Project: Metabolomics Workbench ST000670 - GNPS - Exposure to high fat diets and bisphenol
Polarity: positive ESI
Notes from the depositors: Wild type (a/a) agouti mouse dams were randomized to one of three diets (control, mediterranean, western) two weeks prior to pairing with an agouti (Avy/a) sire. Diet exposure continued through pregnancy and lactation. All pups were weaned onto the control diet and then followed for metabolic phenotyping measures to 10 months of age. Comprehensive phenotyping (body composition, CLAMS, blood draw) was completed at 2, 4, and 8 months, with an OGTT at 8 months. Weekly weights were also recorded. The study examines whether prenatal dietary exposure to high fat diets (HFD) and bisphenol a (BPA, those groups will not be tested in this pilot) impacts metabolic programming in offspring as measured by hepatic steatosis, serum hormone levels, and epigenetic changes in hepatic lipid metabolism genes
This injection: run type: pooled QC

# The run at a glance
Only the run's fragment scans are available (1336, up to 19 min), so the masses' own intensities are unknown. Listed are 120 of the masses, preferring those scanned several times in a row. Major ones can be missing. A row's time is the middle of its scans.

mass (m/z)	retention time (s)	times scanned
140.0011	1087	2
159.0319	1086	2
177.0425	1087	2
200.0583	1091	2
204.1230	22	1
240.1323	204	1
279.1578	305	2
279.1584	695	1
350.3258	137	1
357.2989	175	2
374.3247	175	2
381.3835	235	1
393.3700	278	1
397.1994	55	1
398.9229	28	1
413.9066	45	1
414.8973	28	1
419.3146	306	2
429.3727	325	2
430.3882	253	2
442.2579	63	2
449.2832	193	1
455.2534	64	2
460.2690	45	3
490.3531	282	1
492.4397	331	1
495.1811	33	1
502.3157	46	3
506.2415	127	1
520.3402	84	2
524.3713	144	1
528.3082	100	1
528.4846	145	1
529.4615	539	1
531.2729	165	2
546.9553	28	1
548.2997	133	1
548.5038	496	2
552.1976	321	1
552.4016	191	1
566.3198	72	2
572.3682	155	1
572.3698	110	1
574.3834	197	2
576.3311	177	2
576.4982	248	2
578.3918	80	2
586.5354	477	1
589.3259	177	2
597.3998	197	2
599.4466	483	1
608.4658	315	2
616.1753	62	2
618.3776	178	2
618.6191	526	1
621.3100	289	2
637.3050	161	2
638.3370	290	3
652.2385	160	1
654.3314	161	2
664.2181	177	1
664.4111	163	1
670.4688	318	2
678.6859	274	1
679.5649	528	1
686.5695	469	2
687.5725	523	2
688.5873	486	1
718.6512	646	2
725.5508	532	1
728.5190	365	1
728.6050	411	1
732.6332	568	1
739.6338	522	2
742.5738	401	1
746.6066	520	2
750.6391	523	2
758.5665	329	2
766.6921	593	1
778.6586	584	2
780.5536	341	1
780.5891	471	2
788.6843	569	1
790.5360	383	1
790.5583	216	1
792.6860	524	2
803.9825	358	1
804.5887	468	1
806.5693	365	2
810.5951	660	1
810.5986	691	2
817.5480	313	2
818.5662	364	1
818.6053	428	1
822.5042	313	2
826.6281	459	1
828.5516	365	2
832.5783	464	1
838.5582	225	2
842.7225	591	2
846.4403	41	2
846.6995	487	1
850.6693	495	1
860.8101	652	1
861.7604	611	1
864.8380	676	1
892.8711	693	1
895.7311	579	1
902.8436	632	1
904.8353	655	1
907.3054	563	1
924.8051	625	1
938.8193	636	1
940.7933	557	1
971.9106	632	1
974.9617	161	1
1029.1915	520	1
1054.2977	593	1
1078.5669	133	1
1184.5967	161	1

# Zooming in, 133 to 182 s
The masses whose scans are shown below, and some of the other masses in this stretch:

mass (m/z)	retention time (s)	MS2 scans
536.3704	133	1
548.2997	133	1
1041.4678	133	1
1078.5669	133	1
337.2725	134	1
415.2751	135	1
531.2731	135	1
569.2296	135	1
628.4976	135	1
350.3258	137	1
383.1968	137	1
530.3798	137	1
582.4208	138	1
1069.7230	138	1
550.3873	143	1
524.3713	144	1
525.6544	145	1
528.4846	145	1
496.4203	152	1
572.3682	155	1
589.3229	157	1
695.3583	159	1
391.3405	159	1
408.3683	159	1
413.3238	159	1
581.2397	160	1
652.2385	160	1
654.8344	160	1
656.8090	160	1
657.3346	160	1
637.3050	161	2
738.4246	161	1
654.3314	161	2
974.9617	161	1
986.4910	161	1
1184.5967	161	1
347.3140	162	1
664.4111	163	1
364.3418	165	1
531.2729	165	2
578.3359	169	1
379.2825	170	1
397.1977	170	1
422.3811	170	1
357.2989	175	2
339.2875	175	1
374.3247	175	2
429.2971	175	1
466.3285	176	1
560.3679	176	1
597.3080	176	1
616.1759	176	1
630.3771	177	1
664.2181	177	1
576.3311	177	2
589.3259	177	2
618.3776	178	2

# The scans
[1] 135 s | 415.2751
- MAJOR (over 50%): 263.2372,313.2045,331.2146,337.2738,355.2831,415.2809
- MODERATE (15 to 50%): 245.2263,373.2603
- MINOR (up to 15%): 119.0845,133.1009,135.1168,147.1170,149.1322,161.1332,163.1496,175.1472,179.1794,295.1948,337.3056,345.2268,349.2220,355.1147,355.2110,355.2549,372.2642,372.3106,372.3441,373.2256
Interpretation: Neutral losses: C3H6 to 373.2256. By mass alone: 161.1332 C12H17+.

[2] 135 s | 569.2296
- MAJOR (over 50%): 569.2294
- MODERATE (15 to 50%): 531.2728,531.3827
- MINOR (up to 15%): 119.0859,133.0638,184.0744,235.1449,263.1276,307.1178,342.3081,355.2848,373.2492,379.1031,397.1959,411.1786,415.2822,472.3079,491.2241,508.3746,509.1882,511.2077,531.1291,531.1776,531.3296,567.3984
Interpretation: Best ion formula, uncertain: C33H38KO6+. This ion alone may not settle the call.

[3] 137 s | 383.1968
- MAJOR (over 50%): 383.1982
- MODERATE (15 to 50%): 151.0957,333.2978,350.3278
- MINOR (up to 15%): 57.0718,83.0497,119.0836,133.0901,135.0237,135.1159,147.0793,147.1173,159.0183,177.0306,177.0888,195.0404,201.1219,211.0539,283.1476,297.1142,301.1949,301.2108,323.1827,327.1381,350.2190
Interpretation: By mass alone: 147.1173 C11H15+, 83.0497 C5H7O+.

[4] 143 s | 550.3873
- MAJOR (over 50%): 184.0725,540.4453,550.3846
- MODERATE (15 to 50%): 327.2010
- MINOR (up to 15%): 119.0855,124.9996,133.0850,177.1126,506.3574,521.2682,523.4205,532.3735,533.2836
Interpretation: Fragment formulas: 532.3735 C28H55NO6P+, 506.3574 C26H53NO6P+, 184.0725 C5H15NO4P+. [M+H]+ of LPC 20:1, C28H56NO7P.

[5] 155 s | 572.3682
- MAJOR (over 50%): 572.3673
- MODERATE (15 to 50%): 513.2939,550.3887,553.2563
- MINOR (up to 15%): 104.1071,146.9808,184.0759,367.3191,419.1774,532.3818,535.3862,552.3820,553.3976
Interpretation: Assigned ions: 513.2939 C25H47NaO7P+, 104.1071 C5H14NO+. Best ion formula, uncertain: C28H56NNaO7P+.

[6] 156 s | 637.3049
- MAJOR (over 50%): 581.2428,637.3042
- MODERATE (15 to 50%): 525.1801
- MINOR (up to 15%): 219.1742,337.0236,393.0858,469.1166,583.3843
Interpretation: Best ion formula, uncertain: C33H51O8P2+. This ion alone may not settle the call. Confidence 0.76.

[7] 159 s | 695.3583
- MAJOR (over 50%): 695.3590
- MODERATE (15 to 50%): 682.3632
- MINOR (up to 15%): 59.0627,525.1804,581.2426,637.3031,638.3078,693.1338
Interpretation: Best ion formula, uncertain: C35H57N2O8P2+. This ion alone may not settle the call.

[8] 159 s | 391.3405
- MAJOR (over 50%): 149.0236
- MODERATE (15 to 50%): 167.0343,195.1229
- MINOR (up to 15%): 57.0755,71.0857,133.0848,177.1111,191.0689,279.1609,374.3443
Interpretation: Composition C22H47O5+; not identified further. A better scan would help confirm this.

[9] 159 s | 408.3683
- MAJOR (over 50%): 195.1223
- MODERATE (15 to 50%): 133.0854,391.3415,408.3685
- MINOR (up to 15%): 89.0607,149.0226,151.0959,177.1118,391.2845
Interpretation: Assigned product ions: 391.3415 C22H47O5+, 195.1223 C8H19O5+, 151.0959 C6H15O4+. [M+NH4]+ of C22H46O5; a weak lead is 2-[2-[2-(2-tetradecoxyethoxy)ethoxy]ethoxy]ethanol, CCCCCCCCCCCCCCOCCOCCOCCOCCO or something close to it. Confidence 0.51. Class: Organooxygen compounds.

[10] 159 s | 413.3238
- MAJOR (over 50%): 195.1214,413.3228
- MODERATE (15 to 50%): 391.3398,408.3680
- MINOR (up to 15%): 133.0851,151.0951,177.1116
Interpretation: Comes out with scan 9, and the two masses fit one molecule, C22H46O5, as [M+NH4]+ there and [M+Na]+ here. That would make the ion C22H46NaO5+.

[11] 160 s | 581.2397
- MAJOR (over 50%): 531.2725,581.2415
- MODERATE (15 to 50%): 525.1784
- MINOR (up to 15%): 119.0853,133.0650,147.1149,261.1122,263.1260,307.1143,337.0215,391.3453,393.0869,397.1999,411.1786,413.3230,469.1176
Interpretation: Neutral losses: C4H8 to 525.1784. By mass alone: 119.0853 C9H11+.

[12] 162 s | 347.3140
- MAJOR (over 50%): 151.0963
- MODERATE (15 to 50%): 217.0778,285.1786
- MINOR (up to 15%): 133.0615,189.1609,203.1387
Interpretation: C20H43O4+; most likely C20H42O4 as [M+H]+. No structure assigned. A better scan would help confirm this. Confidence 0.82.

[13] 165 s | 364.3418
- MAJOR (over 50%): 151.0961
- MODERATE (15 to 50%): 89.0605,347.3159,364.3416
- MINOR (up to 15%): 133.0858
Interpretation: Elutes with scan 12, and together they fit one molecule, C20H42O4, as [M+H]+ there and [M+NH4]+ here. Assigned ions: 347.3159 C20H43O4+, 151.0961 C6H15O4+. Likely 2-[2-(2-tetradecoxyethoxy)ethoxy]ethanol, CCCCCCCCCCCCCCOCCOCCOCCO or a close isomer (C20H42O4, [M+NH4]+). Confidence 0.72. Class: Organooxygen compounds.

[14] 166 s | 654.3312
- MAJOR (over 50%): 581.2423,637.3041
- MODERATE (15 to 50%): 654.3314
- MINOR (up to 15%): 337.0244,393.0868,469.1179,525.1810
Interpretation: Fragment formulas: 637.3041 C33H51O8P2+, 581.2423 C29H43O8P2+, 525.1810 C25H35O8P2+. [M+NH4]+ of C33H50O8P2; best candidate, uncertain: CC(C)(C)c1ccc(OP2(=O)OCC3(CO2)COP(=O)(Oc2ccc(C(C)(C)C)cc2C(C)(C)C)OC3)c(C(C)(C)C)c1. Confidence 0.63.
Candidates for C33H50O8P2 [M+NH4]+, with the chance of each: CC(C)(C)c1ccc(OP2(=O)OCC3(CO2)COP(=O)(Oc2ccc(C(C)(C)C)cc2C(C)(C)C)OC3)c(C(C)(C)C)c1 (0.63); not listed (0.37)

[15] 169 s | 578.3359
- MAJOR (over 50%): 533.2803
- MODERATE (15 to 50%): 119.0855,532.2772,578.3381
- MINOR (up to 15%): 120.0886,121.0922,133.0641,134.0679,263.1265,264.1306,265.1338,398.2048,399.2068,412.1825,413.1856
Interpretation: Neutral losses: C2H7N to 533.2803. By mass alone: 119.0855 C9H11+.

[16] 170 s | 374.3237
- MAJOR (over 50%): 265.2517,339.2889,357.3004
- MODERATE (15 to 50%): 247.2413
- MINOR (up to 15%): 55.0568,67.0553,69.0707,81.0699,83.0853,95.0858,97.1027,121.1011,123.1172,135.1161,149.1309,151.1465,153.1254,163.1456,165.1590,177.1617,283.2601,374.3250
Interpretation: Peaks explained: 357.3004 C21H41O4+, 339.2889 C21H39O3+. [M+NH4]+ of MG 18:1, C21H40O4. Confidence 0.91.

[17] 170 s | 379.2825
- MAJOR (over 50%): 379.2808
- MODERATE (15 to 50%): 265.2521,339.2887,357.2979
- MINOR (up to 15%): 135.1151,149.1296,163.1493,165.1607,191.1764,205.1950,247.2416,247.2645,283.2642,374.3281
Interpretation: Best ion formula, uncertain: C21H40NaO4+. Confidence 0.54.

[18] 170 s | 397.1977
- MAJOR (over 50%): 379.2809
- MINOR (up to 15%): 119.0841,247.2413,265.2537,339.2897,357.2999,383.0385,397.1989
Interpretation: Best ion formula, uncertain: C24H29O5+. A better scan would help confirm this. Some main peaks are unassigned, so the spectrum may be mixed.

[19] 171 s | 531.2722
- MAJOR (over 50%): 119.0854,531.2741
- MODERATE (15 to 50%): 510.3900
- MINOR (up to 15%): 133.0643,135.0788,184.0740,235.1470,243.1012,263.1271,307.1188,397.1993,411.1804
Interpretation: Best ion formula, uncertain: C33H39O6+. This ion alone may not settle the call. Confidence 0.56.

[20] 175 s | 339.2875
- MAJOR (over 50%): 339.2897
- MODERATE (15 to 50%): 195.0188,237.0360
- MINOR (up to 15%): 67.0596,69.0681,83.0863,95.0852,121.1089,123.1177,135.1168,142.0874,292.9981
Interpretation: Best ion formula, uncertain: C21H39O3+. Possibly formed in the source.

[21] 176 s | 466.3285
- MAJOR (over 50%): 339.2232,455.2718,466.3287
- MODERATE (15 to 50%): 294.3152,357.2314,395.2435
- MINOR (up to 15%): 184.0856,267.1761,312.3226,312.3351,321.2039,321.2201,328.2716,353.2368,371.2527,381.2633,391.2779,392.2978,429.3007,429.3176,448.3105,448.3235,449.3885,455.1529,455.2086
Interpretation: Best ion formula, uncertain: C23H49NO6P+. A better scan would help confirm this. Some main peaks are unassigned, so the spectrum may be mixed.

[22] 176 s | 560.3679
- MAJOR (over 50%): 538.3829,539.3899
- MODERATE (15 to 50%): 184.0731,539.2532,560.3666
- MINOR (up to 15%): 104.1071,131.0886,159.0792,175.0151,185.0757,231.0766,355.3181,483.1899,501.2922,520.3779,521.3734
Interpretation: Composition C27H56NNaO7P+; not identified further. A better scan would help confirm this. Some main peaks are unassigned, so the spectrum may be mixed.

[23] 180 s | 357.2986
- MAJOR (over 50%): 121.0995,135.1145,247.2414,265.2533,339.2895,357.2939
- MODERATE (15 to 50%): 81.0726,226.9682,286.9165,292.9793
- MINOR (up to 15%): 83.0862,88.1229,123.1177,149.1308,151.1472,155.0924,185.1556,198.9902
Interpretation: Comes out with scan 16, and together they fit one molecule, C21H40O4, as [M+NH4]+ there and [M+H]+ here. From this scan alone: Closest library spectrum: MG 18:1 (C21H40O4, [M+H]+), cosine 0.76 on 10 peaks; too weak to name it. Candidate ion formulas, none certain: C21H41O4+, score 0.92. The first would be C21H40O4 as [M+H]+. If C21H41O4+: fragment formulas: 339.2895 C21H39O3+, 265.2533 C18H33O+, 247.2414 C18H31+. Neutral losses: H2O to 339.2895.

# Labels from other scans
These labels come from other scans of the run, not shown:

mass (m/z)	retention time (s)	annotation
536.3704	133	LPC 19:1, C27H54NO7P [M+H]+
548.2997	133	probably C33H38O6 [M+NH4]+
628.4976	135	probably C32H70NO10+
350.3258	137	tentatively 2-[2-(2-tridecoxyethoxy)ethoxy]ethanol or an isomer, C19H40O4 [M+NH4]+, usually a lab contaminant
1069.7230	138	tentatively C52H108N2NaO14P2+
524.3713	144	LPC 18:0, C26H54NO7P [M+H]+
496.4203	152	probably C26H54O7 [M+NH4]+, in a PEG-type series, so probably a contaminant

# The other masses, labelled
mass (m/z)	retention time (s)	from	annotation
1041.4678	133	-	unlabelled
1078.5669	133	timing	probably [2M+NH4]+ of the molecule that gives 548.2997 (C33H38O6)
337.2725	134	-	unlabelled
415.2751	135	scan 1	unlabelled
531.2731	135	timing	probably [M+H]+ of the molecule that gives 548.2997 (C33H38O6)
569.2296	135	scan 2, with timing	probably [M+K]+ of the molecule that gives 548.2997 (C33H38O6)
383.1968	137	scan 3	unlabelled
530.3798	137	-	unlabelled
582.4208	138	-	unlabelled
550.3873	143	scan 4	likely LPC 20:1, C28H56NO7P [M+H]+
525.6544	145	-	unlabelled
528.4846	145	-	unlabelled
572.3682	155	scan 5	tentatively C28H56NNaO7P+
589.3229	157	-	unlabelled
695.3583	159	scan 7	tentatively C35H57N2O8P2+
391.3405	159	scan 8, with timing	probably [M+H]+ of the molecule that gives 408.3683 (C22H46O5), usually a lab contaminant
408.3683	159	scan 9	tentatively 2-[2-[2-(2-tetradecoxyethoxy)ethoxy]ethoxy]ethanol or an isomer, C22H46O5 [M+NH4]+, usually a lab contaminant
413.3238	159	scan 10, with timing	probably [M+Na]+ of the molecule that gives 408.3683 (C22H46O5), usually a lab contaminant
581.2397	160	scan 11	unlabelled
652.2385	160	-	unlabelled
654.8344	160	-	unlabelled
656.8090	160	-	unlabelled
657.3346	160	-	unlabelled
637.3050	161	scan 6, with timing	probably [M+H]+ of the molecule that gives 654.3314 (C33H50O8P2), usually a lab contaminant
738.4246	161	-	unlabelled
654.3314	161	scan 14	tentatively CC(C)(C)c1ccc(OP2(=O)OCC3(CO2)COP(=O)(Oc2ccc(C(C)(C)C)cc2C(C)(C)C)OC3)c(C(C)(C)C)c1, C33H50O8P2 [M+NH4]+, usually a lab contaminant
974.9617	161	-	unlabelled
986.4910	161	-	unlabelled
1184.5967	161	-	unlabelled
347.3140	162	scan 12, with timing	probably [M+H]+ of the molecule that gives 364.3418 (likely 2-[2-(2-tetradecoxyethoxy)ethoxy]ethanol or an isomer), usually a lab contaminant
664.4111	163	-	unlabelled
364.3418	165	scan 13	likely 2-[2-(2-tetradecoxyethoxy)ethoxy]ethanol or an isomer, C20H42O4 [M+NH4]+, usually a lab contaminant
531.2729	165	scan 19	tentatively C33H39O6+
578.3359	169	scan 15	unlabelled
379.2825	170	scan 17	tentatively C21H40NaO4+
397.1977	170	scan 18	tentatively C24H29O5+ (the spectrum may be mixed)
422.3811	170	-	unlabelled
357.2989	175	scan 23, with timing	probably [M+H]+ of the molecule that gives 374.3247 (MG 18:1)
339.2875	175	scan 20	tentatively C21H39O3+
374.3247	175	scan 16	MG 18:1, C21H40O4 [M+NH4]+
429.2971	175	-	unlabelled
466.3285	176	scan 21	tentatively C23H49NO6P+ (the spectrum may be mixed)
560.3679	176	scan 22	probably C27H56NNaO7P+ (the spectrum may be mixed)
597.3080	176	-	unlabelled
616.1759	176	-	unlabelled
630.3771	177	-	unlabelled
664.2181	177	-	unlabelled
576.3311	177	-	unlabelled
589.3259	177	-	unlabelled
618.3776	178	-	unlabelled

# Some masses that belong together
- At 133 s, 4 masses probably come from one molecule, C33H38O6: 548.2997 [M+NH4]+, 531.2731 [M+H]+, 569.2296 [M+K]+ and 1078.5669 [2M+NH4]+.
- At 159 s, 3 masses probably come from one molecule, tentatively 2-[2-[2-(2-tetradecoxyethoxy)ethoxy]ethoxy]ethanol or an isomer (C22H46O5), usually a lab contaminant: 408.3683 [M+NH4]+, 391.3405 [M+H]+ and 413.3238 [M+Na]+.
- At 161 s, 2 masses probably come from one molecule, tentatively CC(C)(C)c1ccc(OP2(=O)OCC3(CO2)COP(=O)(Oc2ccc(C(C)(C)C)cc2C(C)(C)C)OC3)c(C(C)(C)C)c1 (C33H50O8P2), usually a lab contaminant: 654.3314 [M+NH4]+ and 637.3050 [M+H]+.
- At 165 s, 2 masses probably come from one molecule, likely 2-[2-(2-tetradecoxyethoxy)ethoxy]ethanol or an isomer (C20H42O4), usually a lab contaminant: 364.3418 [M+NH4]+ and 347.3140 [M+H]+.
- At 175 s, 2 masses probably come from one molecule, MG 18:1 (C21H40O4): 374.3247 [M+NH4]+ and 357.2989 [M+H]+.